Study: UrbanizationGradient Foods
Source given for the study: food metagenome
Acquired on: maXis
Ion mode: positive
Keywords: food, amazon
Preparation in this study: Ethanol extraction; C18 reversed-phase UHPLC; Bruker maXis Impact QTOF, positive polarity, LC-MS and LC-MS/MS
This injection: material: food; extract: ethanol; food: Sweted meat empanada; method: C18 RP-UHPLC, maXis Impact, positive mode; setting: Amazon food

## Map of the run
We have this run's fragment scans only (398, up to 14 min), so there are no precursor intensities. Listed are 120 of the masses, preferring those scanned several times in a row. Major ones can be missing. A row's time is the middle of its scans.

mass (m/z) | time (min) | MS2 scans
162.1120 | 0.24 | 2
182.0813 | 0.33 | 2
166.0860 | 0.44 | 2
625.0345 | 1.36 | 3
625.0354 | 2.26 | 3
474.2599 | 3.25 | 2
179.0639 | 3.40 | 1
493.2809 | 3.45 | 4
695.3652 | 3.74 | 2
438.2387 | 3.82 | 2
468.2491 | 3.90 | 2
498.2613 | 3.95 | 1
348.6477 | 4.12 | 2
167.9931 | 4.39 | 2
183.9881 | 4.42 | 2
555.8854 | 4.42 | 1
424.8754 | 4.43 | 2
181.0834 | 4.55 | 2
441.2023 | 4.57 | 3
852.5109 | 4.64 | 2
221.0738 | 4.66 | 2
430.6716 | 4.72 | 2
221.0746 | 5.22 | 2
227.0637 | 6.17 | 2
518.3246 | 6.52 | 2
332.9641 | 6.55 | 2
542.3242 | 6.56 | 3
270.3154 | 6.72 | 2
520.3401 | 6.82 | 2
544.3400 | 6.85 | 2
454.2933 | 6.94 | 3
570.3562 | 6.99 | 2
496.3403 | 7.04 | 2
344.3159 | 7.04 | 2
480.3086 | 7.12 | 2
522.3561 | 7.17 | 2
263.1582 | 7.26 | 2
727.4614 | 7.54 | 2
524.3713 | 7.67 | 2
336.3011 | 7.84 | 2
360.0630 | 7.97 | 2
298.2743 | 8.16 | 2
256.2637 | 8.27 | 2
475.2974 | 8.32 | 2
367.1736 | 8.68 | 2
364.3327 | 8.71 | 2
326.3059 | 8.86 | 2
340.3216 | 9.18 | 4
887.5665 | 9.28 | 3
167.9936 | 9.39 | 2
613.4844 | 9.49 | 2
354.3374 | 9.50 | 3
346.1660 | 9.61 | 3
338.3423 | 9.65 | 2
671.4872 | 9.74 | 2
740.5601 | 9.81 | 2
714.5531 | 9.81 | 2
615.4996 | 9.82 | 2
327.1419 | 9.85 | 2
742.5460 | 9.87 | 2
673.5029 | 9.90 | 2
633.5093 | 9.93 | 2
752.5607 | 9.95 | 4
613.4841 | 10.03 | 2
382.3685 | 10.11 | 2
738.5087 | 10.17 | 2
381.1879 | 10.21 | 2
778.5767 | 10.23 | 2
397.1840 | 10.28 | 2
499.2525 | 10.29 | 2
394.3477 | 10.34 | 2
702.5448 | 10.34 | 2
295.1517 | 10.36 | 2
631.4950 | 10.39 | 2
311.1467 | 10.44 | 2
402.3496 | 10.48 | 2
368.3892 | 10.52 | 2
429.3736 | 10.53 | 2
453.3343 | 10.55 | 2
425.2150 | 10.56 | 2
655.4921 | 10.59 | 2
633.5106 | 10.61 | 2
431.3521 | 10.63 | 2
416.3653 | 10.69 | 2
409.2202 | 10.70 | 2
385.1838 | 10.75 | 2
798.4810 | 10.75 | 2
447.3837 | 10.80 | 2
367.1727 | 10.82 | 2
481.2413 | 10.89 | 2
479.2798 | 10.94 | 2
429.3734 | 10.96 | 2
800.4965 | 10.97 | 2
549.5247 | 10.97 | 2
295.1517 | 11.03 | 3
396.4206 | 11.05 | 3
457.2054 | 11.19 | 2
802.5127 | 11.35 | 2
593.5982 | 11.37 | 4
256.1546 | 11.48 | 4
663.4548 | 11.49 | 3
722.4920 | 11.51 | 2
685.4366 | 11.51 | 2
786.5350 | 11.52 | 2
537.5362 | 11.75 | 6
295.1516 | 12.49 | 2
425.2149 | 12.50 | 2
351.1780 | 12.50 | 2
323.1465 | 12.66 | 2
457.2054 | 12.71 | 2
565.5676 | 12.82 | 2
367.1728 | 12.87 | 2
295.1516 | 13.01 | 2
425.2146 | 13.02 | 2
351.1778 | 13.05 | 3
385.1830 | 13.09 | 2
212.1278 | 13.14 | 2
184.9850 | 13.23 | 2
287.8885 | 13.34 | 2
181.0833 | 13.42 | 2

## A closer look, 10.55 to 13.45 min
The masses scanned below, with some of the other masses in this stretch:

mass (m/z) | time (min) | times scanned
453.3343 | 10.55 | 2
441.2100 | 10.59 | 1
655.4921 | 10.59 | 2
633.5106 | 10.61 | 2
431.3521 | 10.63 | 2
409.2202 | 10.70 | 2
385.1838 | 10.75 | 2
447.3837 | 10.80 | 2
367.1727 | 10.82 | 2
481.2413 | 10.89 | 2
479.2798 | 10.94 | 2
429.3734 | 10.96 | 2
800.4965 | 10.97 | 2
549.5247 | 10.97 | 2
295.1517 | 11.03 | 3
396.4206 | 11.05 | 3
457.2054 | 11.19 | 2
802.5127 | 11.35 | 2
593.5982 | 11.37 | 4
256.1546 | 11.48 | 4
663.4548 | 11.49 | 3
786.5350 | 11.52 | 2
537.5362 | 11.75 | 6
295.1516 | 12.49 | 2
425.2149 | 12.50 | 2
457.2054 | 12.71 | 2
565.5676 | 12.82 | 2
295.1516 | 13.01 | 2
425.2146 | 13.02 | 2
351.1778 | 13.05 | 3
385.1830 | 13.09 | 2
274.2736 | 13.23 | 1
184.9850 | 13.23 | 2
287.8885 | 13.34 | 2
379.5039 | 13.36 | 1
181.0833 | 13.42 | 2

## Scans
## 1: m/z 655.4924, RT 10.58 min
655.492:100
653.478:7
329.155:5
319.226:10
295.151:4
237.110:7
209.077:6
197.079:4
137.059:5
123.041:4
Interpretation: [M+Na]+ of C39H68O6; a weak lead is CCCCCC=CCC=CCCCCCCCC(=O)OCC(COO)OC(=O)CCCCCCCC=CCC=CCCCCC or something close to it. Class: Glycerolipids. This ion alone may not settle the call.
Peak formulas, by exact mass: m/z 655.492 C39H68NaO6+ (precursor) | m/z 319.226 C20H31O3+ | m/z 295.151 C14H24NaO5+ | m/z 237.110 C11H18NaO4+ | m/z 197.079 C8H14NaO4+ | m/z 137.059 C8H9O2+

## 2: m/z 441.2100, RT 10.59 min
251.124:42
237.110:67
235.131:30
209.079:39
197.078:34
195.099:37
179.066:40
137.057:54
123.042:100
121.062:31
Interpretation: Ion C20H34NaO9+, likely [M+Na]+ of C20H34O9; structure open.
Peak formulas, by exact mass: m/z 251.124 C12H20NaO4+ | m/z 237.110 C11H18NaO4+ | m/z 235.131 C12H20NaO3+ | m/z 197.078 C8H14NaO4+ | m/z 195.099 C9H16NaO3+ | m/z 137.057 C6H10NaO2+ | m/z 121.062 C6H10NaO+

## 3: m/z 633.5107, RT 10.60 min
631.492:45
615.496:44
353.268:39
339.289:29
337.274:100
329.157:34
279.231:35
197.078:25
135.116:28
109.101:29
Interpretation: Comes out with scan 1, and the two masses fit one molecule, C39H68O6, as [M+Na]+ there and [M+H]+ here. [M+H]+ of C39H68O6; a weak lead is CCCCCC=CCC=CCCCCCCCC(=O)OCC(COO)OC(=O)CCCCCCCC=CCC=CCCCCC or something close to it. Class: Glycerolipids.
Peak formulas, by exact mass: m/z 615.496 C39H67O5+ loss of H2O | m/z 353.268 C21H37O4+ | m/z 339.289 C21H39O3+ | m/z 337.274 C21H37O3+ | m/z 279.231 C18H31O2+ | m/z 135.116 C10H15+ | m/z 109.101 C8H13+

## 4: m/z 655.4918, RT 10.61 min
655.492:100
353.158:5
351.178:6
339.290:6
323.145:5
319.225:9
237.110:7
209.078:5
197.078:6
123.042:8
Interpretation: [M+Na]+ of C39H68O6; a weak lead is CCCCCC=CCC=CCCCCCCCC(=O)OCC(COO)OC(=O)CCCCCCCC=CCC=CCCCCC or something close to it. Class: Glycerolipids. This ion alone may not settle the call.
Peak formulas, by exact mass: m/z 655.492 C39H68NaO6+ (precursor) | m/z 339.290 C21H39O3+ | m/z 323.145 C15H24NaO6+ | m/z 237.110 C11H18NaO4+ | m/z 197.078 C8H14NaO4+

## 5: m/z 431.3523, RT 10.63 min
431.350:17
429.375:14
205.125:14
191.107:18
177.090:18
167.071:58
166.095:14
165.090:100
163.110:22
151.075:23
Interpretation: Ion formula probably C28H47O3+. A better scan would help confirm this.
Structure candidates for C28H46O3 [M+H]+, most likely first: 0.07 CC1=C(C)C2=C(CCC(C)(CCCC(C)CCCC(C)CCCC(C)C)O2)C(=O)C1=O | 0.04 CC(=CCC1=C(O)C(C)=C(C)C(=O)C1=O)CCCC(C)CCCC(C)CCCC(C)C | 0.03 Cc1c(O)cc2c(c1C)OC(C)(CCCC(C)CCCC(C)CCCC(C)C)CC2=O | 0.86 other
Peak formulas, by exact mass: m/z 431.350 C28H47O3+ (precursor) | m/z 191.107 C12H15O2+ | m/z 177.090 C11H13O2+ | m/z 167.071 C9H11O3+ | m/z 165.090 C10H13O2+ | m/z 151.075 C9H11O2+

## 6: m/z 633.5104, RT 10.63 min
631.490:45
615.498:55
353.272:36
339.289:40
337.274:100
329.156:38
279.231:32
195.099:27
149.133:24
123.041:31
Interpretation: Appears at about the same time as scan 1, and together they fit one molecule, C39H68O6, as [M+Na]+ there and [M+H]+ here. [M+H]+ of C39H68O6; a weak lead is CCCCCC=CCC=CCCCCCCCC(=O)OCC(COO)OC(=O)CCCCCCCC=CCC=CCCCCC or something close to it. Class: Glycerolipids.
Peak formulas, by exact mass: m/z 615.498 C39H67O5+ loss of H2O | m/z 339.289 C21H39O3+ | m/z 337.274 C21H37O3+ | m/z 279.231 C18H31O2+

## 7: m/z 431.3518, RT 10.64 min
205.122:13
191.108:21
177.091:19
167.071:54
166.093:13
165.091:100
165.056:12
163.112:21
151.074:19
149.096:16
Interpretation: Ion formula probably C28H47O3+. A better scan would help confirm this.
Structure candidates for C28H46O3 [M+H]+, most likely first: 0.07 CC1=C(C)C2=C(CCC(C)(CCCC(C)CCCC(C)CCCC(C)C)O2)C(=O)C1=O | 0.04 CC(=CCC1=C(O)C(C)=C(C)C(=O)C1=O)CCCC(C)CCCC(C)CCCC(C)C | 0.03 Cc1c(O)cc2c(c1C)OC(C)(CCCC(C)CCCC(C)CCCC(C)C)CC2=O | 0.86 other
Peak formulas, by exact mass: m/z 205.122 C13H17O2+ | m/z 177.091 C11H13O2+ | m/z 167.071 C9H11O3+ | m/z 165.091 C10H13O2+ | m/z 163.112 C11H15O+ | m/z 151.074 C9H11O2+ | m/z 149.096 C10H13O+

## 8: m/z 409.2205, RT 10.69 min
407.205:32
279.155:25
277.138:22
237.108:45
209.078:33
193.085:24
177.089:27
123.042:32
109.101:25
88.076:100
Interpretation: Ion C20H34NaO7+, likely [M+Na]+ of C20H34O7; structure open. A better scan would help confirm this.
Peak formulas, by exact mass: m/z 279.155 C14H24NaO4+ | m/z 237.108 C11H18NaO4+ | m/z 193.085 C11H13O3+ | m/z 177.089 C9H14NaO2+ | m/z 109.101 C8H13+

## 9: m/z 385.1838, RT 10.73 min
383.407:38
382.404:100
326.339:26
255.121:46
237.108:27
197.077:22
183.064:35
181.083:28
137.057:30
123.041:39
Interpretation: Ion formula probably C17H30NaO8+. This ion alone may not settle the call.
Peak formulas, by exact mass: m/z 255.121 C11H20NaO5+ | m/z 197.077 C8H14NaO4+ | m/z 183.064 C9H11O4+ | m/z 181.083 C8H14NaO3+ | m/z 137.057 C6H10NaO2+

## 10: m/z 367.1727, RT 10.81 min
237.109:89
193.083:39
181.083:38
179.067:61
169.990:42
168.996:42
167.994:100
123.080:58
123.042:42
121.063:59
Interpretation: Ion formula probably C17H28NaO7+. A better scan would help confirm this.
Peak formulas, by exact mass: m/z 237.109 C11H18NaO4+ | m/z 193.083 C9H14NaO3+ | m/z 181.083 C8H14NaO3+ | m/z 179.067 C8H12NaO3+ | m/z 121.063 C6H10NaO+

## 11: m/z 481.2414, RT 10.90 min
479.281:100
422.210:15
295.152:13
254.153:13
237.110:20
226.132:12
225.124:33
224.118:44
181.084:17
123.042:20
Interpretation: No annotation.

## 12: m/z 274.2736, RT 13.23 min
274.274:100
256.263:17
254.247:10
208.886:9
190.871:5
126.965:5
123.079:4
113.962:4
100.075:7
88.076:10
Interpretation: Composition C16H36NO2+; not identified further.

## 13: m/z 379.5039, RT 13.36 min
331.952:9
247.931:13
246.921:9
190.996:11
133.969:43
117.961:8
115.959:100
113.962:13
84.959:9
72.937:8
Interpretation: Likely inorganic or metal-containing ion.

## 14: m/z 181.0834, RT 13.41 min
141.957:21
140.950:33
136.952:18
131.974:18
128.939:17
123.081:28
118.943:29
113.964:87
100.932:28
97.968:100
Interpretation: Likely inorganic or metal-containing ion.

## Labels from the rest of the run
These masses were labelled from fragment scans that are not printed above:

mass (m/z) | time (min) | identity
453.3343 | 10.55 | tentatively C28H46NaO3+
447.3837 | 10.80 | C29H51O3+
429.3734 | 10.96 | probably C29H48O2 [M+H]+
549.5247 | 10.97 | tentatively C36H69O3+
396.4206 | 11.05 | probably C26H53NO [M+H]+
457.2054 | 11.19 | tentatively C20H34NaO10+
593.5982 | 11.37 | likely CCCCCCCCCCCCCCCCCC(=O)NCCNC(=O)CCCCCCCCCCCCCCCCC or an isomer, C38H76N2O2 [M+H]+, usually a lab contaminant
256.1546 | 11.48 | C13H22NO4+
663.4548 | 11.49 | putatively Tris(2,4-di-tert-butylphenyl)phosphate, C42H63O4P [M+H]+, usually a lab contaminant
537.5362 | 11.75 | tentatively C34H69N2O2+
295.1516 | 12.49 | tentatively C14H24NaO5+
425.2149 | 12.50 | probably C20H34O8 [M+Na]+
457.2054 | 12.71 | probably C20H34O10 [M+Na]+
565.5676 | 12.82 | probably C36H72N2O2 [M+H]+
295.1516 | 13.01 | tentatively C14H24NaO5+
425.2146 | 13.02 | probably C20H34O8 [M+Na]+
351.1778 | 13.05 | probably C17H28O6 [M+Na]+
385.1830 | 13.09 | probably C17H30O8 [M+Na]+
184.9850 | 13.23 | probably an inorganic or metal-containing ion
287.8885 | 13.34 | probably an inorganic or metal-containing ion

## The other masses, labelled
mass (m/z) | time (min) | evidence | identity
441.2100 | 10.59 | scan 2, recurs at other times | probably C20H34O9 [M+Na]+ (perhaps background, or a peak's tail)
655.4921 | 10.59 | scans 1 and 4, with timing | probably [M+Na]+ of the molecule that gives 633.5106 (C39H68O6)
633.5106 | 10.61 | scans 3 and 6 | tentatively CCCCCC=CCC=CCCCCCCCC(=O)OCC(COO)OC(=O)CCCCCCCC=CCC=CCCCCC or an isomer, C39H68O6 [M+H]+
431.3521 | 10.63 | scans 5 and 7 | tentatively C28H47O3+
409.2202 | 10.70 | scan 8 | probably C20H34O7 [M+Na]+
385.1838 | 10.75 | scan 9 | tentatively C17H30NaO8+
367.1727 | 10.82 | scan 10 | tentatively C17H28NaO7+
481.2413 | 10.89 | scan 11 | unlabelled
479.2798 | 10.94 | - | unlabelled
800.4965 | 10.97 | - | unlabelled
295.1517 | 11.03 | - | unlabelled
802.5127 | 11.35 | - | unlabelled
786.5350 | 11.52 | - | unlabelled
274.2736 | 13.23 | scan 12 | probably C16H36NO2+
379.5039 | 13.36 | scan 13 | probably an inorganic or metal-containing ion
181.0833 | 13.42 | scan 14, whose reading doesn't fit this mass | unlabelled

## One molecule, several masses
- At 10.61 min, 2 masses probably come from one molecule, tentatively CCCCCC=CCC=CCCCCCCCC(=O)OCC(COO)OC(=O)CCCCCCCC=CCC=CCCCCC or an isomer (C39H68O6): 633.5106 [M+H]+ and 655.4921 [M+Na]+.